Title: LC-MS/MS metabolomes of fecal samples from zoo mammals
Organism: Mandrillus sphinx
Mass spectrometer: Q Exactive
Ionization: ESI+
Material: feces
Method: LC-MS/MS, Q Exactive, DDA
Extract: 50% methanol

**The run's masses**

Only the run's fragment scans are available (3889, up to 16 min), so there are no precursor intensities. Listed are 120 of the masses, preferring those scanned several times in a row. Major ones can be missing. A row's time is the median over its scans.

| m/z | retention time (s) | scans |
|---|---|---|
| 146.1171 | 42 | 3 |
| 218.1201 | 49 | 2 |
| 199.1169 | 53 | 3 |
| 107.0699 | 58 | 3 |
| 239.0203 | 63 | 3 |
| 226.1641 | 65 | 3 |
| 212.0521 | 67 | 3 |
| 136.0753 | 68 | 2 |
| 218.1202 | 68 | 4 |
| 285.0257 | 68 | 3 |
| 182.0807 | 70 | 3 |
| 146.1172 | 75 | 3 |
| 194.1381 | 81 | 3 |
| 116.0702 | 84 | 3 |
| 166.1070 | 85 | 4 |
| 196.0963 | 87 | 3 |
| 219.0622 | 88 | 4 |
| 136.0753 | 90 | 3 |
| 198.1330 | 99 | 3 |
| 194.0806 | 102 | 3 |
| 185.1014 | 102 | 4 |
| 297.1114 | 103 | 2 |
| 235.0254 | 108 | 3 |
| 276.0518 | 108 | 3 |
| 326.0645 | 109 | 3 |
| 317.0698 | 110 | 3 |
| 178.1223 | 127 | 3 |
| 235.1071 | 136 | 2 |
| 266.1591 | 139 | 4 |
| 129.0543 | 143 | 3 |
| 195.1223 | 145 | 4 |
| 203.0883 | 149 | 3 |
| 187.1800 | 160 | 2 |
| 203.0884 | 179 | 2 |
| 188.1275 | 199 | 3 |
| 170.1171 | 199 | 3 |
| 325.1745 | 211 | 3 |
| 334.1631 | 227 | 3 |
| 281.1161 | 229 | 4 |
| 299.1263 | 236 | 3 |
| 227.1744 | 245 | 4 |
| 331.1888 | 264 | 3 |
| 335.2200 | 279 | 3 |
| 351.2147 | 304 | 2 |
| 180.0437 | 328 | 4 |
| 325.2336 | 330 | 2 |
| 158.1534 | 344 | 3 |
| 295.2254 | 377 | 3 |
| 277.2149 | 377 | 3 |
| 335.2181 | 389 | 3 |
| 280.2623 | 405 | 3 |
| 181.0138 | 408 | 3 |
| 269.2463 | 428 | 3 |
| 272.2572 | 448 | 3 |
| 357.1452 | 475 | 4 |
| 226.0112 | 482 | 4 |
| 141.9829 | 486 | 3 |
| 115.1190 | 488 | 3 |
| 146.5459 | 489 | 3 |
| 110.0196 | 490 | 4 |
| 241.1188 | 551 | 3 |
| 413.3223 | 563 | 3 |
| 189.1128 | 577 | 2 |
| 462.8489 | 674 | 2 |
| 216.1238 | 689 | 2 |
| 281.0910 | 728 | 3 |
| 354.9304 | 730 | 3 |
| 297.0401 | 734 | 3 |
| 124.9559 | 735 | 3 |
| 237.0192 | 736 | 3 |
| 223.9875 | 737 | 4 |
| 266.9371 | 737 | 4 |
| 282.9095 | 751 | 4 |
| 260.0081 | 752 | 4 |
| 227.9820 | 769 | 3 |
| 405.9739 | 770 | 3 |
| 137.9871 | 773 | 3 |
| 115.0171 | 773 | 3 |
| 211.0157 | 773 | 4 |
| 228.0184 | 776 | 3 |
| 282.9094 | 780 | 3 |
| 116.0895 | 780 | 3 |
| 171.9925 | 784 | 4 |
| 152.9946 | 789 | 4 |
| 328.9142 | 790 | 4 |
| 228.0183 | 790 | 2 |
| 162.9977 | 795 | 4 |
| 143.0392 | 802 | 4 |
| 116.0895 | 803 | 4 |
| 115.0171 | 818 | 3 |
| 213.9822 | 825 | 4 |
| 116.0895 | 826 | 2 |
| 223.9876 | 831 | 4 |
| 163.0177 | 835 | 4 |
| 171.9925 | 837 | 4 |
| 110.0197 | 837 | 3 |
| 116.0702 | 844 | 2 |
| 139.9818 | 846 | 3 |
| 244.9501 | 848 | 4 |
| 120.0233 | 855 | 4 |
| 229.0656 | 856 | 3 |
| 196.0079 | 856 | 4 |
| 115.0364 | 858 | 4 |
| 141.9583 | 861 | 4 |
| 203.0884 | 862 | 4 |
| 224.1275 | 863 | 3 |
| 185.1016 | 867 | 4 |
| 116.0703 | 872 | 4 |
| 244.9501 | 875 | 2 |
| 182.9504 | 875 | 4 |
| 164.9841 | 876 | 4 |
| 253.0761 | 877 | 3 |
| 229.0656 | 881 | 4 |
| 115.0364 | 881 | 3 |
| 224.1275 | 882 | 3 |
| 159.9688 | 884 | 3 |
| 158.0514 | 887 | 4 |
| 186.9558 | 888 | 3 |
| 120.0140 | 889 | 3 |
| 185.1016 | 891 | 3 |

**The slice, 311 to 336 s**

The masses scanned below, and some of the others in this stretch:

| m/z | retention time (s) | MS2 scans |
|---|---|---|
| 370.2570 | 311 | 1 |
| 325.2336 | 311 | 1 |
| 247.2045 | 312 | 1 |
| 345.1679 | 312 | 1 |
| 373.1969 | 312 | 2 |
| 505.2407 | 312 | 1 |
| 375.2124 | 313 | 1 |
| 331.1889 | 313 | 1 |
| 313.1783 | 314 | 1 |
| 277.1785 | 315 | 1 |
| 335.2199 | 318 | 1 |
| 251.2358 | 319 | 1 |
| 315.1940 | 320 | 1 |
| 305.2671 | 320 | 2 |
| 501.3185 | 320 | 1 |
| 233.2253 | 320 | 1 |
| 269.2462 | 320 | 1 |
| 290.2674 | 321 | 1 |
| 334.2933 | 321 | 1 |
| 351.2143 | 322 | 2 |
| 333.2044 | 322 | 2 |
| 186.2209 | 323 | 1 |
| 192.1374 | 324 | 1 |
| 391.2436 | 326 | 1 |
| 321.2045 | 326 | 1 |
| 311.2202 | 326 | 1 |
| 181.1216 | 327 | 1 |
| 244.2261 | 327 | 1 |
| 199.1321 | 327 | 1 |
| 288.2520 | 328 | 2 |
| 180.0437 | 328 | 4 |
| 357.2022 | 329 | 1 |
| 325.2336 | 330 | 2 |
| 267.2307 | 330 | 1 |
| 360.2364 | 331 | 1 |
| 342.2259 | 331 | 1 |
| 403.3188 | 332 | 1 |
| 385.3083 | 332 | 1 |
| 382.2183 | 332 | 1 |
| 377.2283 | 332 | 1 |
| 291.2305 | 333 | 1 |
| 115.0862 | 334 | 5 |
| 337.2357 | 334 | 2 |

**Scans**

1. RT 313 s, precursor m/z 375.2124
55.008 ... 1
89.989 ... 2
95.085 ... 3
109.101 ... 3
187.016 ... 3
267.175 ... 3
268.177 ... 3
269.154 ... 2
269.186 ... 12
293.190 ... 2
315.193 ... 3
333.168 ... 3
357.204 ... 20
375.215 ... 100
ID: Ion C20H32NaO5+, likely [M+Na]+ of C20H32O5; structure open. (p = 0.99). Likely class: Prenol lipids.
Ranked candidates for C20H32O5 [M+Na]+: Prostaglandin E2, CCCCCC(O)C=CC1C(O)CC(=O)C1CC=CCCCC(=O)O, p=0.30; PGI2, CCCCCC(O)C=CC1C(O)CC2OC(=CCCCC(=O)O)CC21, p=0.12; Grayanotoxin II, C=C1C2CCC3C(O)C2(CC(O)C2(O)C1CC(O)C2(C)C)CC3(C)O, p=0.08; CC(C)C1CC2C3(C)CC4(O)OC(C5C(C)C(O)CC53O)C2(O)C14C, p=0.06; not listed, p=0.44

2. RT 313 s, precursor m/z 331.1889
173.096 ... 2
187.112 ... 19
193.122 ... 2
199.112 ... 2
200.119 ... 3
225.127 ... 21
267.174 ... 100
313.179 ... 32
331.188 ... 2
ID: Assigned ions: 313.179 C20H25O3+, 267.174 C19H23O+, 225.127 C16H17O+, 187.112 C13H15O+. The ion is C20H27O4+. (p = 1.00)

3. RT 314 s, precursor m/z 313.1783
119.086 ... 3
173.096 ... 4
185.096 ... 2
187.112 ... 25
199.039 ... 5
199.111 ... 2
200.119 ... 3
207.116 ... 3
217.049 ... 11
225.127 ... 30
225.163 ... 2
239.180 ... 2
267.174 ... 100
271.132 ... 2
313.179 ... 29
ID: Assigned ions: 267.174 C19H23O+, 225.127 C16H17O+, 187.112 C13H15O+. The ion is C20H25O3+. (p = 1.00)

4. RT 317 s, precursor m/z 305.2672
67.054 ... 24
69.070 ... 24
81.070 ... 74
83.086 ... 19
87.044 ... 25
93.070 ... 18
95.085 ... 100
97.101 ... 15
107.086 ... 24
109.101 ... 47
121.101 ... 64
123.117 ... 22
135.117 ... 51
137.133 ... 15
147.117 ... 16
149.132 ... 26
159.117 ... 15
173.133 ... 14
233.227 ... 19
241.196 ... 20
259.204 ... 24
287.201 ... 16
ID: Ion C17H37O4+, likely [M+H]+ of C17H36O4; structure open. (p = 0.92)

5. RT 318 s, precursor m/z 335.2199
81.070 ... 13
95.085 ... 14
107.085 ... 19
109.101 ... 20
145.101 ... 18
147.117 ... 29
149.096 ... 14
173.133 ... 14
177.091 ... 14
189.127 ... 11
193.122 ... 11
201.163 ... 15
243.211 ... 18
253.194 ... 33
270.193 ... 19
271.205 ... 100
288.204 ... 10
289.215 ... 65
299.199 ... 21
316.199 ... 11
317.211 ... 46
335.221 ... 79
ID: Peaks explained: 289.215 C19H29O2+, 271.205 C19H27O+. Ion C20H31O4+, likely [M+H]+ of C20H30O4; structure open. (p = 0.94). Likely class: Prenol lipids.
Ranked candidates for C20H30O4 [M+H]+: C=CC1(C)CC(O)C2(CCC3C(C)(C(=O)O)CCCC3(C)C2=O)C1, p=0.09; 8alpha-8-Hydroxy-12-oxo-13-abieten-18-oic acid, CC(C)C1=CC2(O)CCC3C(C)(C(=O)O)CCCC3(C)C2CC1=O, p=0.07; not listed, p=0.84

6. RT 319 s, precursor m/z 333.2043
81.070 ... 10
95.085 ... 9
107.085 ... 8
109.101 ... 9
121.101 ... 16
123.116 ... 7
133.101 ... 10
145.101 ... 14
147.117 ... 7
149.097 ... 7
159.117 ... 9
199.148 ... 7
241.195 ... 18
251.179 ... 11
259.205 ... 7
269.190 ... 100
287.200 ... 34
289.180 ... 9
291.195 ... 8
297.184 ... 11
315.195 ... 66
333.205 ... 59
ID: The ion is C20H29O4+. (p = 1.00)

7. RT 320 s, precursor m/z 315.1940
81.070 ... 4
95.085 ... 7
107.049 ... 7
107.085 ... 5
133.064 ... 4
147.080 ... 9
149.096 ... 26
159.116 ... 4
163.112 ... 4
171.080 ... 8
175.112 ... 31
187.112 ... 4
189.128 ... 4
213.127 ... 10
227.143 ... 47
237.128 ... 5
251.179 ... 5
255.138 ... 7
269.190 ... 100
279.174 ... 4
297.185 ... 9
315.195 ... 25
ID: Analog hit: 9-hydroxy-1,4a-dimethyl-7-propan-2-yl-2,3,4,9,10,10a-hexahydrophenanthrene-1-carboxylic acid | CC(C)c1ccc2c(c1)C(O)CC1C(C)(C(=O)O)CCCC21C | [M+H-H2O]+ | delta +15.9949 | +O. That gives C20H27O3+. The scaffold is a hypothesis.

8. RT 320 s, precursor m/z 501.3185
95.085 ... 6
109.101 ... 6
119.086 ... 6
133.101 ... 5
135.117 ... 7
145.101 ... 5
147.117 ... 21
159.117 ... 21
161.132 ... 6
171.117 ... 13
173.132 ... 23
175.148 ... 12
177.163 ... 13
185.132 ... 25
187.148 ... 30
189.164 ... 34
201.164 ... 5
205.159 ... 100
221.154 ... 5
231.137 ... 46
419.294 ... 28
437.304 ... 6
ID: Ion C30H45O6+, likely [M+H]+ of C30H44O6; structure open. (p = 0.91) Likely class: Prenol lipids.

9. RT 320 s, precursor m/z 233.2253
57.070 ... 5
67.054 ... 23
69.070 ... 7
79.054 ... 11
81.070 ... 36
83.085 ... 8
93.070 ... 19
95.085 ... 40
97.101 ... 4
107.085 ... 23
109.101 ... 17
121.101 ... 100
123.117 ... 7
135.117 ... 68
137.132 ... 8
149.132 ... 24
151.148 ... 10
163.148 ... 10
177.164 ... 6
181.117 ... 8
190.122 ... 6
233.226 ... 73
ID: Peaks explained: 135.117 C10H15+, 121.101 C9H13+. The ion is C17H29+. (p = 1.00)

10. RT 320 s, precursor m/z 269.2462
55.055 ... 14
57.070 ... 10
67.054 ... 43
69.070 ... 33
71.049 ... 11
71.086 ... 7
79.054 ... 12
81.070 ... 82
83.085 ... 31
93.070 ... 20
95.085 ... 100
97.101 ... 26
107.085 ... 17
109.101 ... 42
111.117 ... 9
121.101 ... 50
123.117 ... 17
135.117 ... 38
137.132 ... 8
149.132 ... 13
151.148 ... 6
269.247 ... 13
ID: Comes out with scan 4, and the two masses fit one molecule, C17H36O4, as [M+H]+ there and [M+H-2H2O]+ here. That would make the ion C17H33O2+.

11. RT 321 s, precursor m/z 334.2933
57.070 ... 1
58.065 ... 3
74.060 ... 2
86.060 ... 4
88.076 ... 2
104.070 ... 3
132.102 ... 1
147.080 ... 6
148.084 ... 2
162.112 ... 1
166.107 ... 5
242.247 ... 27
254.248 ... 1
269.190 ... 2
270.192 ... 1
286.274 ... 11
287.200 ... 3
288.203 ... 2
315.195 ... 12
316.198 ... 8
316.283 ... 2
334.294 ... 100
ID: Ion C18H40NO4+, likely [M+H]+ of C18H39NO4; structure open. (p = 0.90).
Ranked candidates for C18H39NO4 [M+H]+: CCCCCCCCCCCC[N+]([O-])(CCO)CCOCCO (in silico), p=0.12; 3-[2,3-dihydroxypropyl(dodecyl)amino]propane-1,2-diol, CCCCCCCCCCCCN(CC(O)CO)CC(O)CO, p=0.11; not listed, p=0.77

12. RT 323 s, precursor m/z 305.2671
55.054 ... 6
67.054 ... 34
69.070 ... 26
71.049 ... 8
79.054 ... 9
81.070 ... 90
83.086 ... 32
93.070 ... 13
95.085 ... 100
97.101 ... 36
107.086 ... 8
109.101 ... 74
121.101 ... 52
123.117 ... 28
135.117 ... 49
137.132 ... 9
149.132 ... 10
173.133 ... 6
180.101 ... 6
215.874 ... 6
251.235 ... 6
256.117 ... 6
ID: Assigned ions: 109.101 C8H13+, 95.085 C7H11+, 81.070 C6H9+. Ion C17H37O4+, likely [M+H]+ of C17H36O4; structure open. (p = 0.93)

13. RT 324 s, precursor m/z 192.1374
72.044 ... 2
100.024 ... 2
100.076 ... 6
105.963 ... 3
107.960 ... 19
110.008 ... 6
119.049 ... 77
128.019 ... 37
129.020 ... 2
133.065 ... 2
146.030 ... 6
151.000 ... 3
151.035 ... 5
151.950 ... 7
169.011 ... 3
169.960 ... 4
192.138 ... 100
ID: Fragment formulas: 119.049 C8H7O+, 100.076 C5H10NO+. The ion is C12H18NO+. (p = 1.00)

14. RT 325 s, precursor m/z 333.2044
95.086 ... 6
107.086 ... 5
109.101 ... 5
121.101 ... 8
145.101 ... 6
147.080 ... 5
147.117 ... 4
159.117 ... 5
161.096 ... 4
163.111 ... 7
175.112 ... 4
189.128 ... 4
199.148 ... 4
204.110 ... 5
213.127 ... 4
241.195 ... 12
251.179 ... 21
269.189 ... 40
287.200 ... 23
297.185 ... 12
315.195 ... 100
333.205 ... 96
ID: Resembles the [M+H]+ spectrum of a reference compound (C=CC1(C)CC(O)C2(CCC3C(C)(C(=O)O)CCCC3(C)C2=O)C1, m/z 335.2217); the precursor differs by -H2. So [M+H]+ of C20H28O4. Reads as two fewer hydrogens (one more ring or double bond). Treat the relationship as a lead only.

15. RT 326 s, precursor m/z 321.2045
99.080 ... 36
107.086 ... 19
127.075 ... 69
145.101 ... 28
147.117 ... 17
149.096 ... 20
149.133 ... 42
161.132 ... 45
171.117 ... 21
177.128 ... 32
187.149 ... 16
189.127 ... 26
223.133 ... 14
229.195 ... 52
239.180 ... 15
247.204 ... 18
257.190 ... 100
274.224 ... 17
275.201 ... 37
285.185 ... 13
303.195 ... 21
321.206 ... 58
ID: Fragment formulas: 257.190 C18H25O+, 229.195 C17H25+, 127.075 C7H11O2+. Ion C19H29O4+, likely [M+H]+ of C19H28O4; structure open. (p = 0.71)

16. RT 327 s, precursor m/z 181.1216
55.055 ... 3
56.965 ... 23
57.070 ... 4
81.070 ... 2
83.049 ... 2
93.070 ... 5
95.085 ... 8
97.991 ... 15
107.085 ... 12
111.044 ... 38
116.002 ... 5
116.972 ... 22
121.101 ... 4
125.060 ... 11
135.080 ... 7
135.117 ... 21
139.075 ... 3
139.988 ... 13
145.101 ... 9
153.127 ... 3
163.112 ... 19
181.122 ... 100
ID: Neutral losses: H2O to 163.112, 2 H2O to 145.101, CH2O2 to 135.117, C4H8 to 125.060. Ion C11H17O2+, likely [M+H]+ of C11H16O2; structure open. (p = 0.82)

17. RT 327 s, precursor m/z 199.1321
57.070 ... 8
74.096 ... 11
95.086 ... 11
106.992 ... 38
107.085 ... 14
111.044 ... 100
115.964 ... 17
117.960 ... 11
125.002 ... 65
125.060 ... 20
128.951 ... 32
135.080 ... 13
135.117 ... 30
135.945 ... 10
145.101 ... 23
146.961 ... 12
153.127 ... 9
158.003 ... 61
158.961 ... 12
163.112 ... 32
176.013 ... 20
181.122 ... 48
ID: Fragment formulas: 181.122 C11H17O2+, 163.112 C11H15O+, 135.117 C10H15+, 111.044 C6H7O2+. Ion C11H19O3+, likely [M+H]+ of C11H18O3; structure open. (p = 0.92)

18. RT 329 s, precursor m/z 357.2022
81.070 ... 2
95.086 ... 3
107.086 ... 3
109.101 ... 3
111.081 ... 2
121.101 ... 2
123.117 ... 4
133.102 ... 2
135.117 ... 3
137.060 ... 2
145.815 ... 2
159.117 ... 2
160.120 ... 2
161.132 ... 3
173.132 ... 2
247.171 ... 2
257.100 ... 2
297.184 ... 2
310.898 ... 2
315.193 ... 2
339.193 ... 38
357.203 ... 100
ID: Neutral losses: H2O to 339.193. Tentative composition C20H30NaO4+. (p = 0.76)

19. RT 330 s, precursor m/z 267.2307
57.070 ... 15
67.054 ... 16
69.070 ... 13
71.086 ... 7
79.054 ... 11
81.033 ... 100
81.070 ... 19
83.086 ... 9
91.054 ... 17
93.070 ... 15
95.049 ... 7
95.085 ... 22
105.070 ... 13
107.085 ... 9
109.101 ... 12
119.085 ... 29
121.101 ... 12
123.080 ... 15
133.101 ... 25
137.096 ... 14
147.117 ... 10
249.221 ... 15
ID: Ion C17H31O2+, likely [M+H]+ of C17H30O2; structure open. (p = 0.82).
Ranked candidates for C17H30O2 [M+H]+: 1-(furan-2-yl)tridecan-3-ol, CCCCCCCCCCC(O)CCc1ccco1, p=0.06; 2-(dodecoxymethyl)furan, CCCCCCCCCCCCOCc1ccco1, p=0.04; 1-(furan-2-yl)tridecan-2-ol, CCCCCCCCCCCC(O)Cc1ccco1, p=0.03; not listed, p=0.87

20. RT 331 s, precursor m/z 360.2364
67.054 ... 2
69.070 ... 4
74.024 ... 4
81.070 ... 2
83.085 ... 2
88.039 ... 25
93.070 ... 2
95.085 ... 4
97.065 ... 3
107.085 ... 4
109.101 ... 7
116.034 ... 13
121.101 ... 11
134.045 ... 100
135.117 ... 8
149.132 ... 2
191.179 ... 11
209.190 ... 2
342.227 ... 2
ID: Ion C18H34NO6+, likely [M+H]+ of C18H33NO6; structure open. (p = 1.00). Likely class: Carboxylic acids and derivatives.
Ranked candidates for C18H33NO6 [M+H]+: CCCCCC(O)CCCCCCCC(=O)NC(CC(=O)O)C(=O)O (in silico), p=0.05; 3-hydroxytetradecanoyl aspartic acid, CCCCCCCCCCCC(O)CC(=O)NC(CC(=O)O)C(=O)O (in silico), p=0.03; not listed, p=0.92

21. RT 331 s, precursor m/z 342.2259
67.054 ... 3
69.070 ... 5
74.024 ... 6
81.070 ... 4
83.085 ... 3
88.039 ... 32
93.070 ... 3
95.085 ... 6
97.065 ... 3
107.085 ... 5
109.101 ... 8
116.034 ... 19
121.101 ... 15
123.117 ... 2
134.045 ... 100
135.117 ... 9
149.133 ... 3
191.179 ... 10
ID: Comes out with scan 20, and the two masses fit one molecule, C18H33NO6, as [M+H]+ there and [M+H-H2O]+ here. So this ion is probably C18H32NO5+.

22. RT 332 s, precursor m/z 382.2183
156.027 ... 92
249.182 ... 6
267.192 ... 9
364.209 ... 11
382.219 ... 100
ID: Comes out with scan 20, and together they fit one molecule, C18H33NO6, as [M+H]+ there and [M+Na]+ here. That would make the ion C18H33NNaO6+.

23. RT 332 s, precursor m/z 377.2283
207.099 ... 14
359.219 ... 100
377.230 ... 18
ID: Neutral losses: H2O to 359.219. Peaks explained: 359.219 C20H32NaO4+, 207.099 C10H16NaO3+. Ion C20H34NaO5+, likely [M+Na]+ of C20H34O5; structure open. (p = 0.71).
Ranked candidates for C20H34O5 [M+Na]+: dinoprost, CCCCCC(O)C=CC1C(O)CC(O)C1CC=CCCCC(=O)O, p=0.27; alprostadil, CCCCCC(O)C=CC1C(O)CC(=O)C1CCCCCCC(=O)O, p=0.04; not listed, p=0.69

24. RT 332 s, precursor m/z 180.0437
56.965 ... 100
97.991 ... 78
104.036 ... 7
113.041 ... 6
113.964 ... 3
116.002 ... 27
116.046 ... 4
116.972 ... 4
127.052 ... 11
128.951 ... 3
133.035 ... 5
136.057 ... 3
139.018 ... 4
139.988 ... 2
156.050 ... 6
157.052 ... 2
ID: Likely calcium adduct ion: CaC6H10N3O+. (p = 0.94)

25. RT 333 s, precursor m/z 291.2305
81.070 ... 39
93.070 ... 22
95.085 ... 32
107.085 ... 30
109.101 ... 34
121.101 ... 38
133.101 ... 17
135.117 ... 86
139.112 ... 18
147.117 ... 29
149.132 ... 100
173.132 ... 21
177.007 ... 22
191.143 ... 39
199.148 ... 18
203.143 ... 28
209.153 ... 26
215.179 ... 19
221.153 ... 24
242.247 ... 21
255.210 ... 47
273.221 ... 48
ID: Fragment formulas: 149.132 C11H17+, 135.117 C10H15+. The ion is C19H31O2+. (p = 1.00)

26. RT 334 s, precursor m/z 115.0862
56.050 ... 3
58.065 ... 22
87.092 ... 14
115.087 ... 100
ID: Neutral losses: CO to 87.092. Assigned ions: 87.092 C4H11N2+, 58.065 C3H8N+, 56.050 C3H6N+. Tentatively 1,3-Dimethyl-2-imidazolidinone, CN1CCN(C)C1=O (C5H10N2O, [M+H]+). (p = 0.68).
Ranked candidates for C5H10N2O [M+H]+: 1,3-Dimethyl-2-imidazolidinone, CN1CCN(C)C1=O, p=0.68; 1-methylpiperazin-2-one, CN1CCNCC1=O, p=0.07; not listed, p=0.25

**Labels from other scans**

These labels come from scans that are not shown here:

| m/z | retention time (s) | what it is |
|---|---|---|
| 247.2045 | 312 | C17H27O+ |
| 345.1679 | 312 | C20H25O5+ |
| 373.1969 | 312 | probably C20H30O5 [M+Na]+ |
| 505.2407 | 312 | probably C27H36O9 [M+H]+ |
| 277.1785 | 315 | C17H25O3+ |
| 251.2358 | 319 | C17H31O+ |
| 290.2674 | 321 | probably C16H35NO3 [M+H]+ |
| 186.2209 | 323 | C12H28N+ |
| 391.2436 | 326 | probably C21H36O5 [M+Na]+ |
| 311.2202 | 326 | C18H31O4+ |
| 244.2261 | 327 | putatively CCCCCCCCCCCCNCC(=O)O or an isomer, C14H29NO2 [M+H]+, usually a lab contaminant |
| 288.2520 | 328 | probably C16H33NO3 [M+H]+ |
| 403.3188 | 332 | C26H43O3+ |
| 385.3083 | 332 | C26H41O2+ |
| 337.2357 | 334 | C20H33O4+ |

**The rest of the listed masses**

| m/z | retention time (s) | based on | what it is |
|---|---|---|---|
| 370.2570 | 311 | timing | probably [M+NH4]+ of the molecule that gives 375.2124 (C20H32O5) |
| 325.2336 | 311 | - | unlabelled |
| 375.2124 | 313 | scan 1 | probably C20H32O5 [M+Na]+ |
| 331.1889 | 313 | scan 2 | C20H27O4+ |
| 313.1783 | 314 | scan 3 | C20H25O3+ |
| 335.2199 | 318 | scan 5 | probably C20H30O4 [M+H]+ |
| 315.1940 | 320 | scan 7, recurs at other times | C20H27O3+ (perhaps background, or a peak's tail) |
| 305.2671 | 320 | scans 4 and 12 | probably C17H36O4 [M+H]+ |
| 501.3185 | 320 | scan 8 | probably C30H44O6 [M+H]+ |
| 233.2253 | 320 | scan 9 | C17H29+ |
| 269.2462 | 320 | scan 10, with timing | probably [M+H-2H2O]+ of the molecule that gives 305.2671 (C17H36O4) |
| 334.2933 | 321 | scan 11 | probably C18H39NO4 [M+H]+ |
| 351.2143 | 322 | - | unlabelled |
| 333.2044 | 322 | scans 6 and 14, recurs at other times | probably C20H28O4 [M+H]+ (perhaps background, or a peak's tail) |
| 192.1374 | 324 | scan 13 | C12H18NO+ |
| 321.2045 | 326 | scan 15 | probably C19H28O4 [M+H]+ |
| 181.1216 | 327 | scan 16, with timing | probably [M+H-H2O]+ of the molecule that gives 199.1321 (C11H18O3) |
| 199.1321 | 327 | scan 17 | probably C11H18O3 [M+H]+ |
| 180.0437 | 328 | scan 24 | probably a calcium adduct ion |
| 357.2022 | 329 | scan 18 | tentatively C20H30NaO4+ |
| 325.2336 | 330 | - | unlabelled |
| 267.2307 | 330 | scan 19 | probably C17H30O2 [M+H]+ |
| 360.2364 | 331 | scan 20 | probably C18H33NO6 [M+H]+ |
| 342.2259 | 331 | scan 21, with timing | probably [M+H-H2O]+ of the molecule that gives 360.2364 (C18H33NO6) |
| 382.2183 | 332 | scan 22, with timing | probably [M+Na]+ of the molecule that gives 360.2364 (C18H33NO6) |
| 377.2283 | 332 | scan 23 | probably C20H34O5 [M+Na]+ |
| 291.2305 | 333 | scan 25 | C19H31O2+ |
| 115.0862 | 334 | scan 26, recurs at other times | tentatively 1,3-Dimethyl-2-imidazolidinone, C5H10N2O [M+H]+ (perhaps background, or a peak's tail) |

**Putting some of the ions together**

- At 313 s, 2 masses probably come from one molecule, C20H32O5: 375.2124 [M+Na]+ and 370.2570 [M+NH4]+.
- At 320 s, 2 masses probably come from one molecule, C17H36O4: 305.2671 [M+H]+ and 269.2462 [M+H-2H2O]+.
- At 327 s, 2 masses probably come from one molecule, C11H18O3: 199.1321 [M+H]+ and 181.1216 [M+H-H2O]+.
- At 331 s, 3 masses probably come from one molecule, C18H33NO6: 360.2364 [M+H]+, 382.2183 [M+Na]+ and 342.2259 [M+H-H2O]+.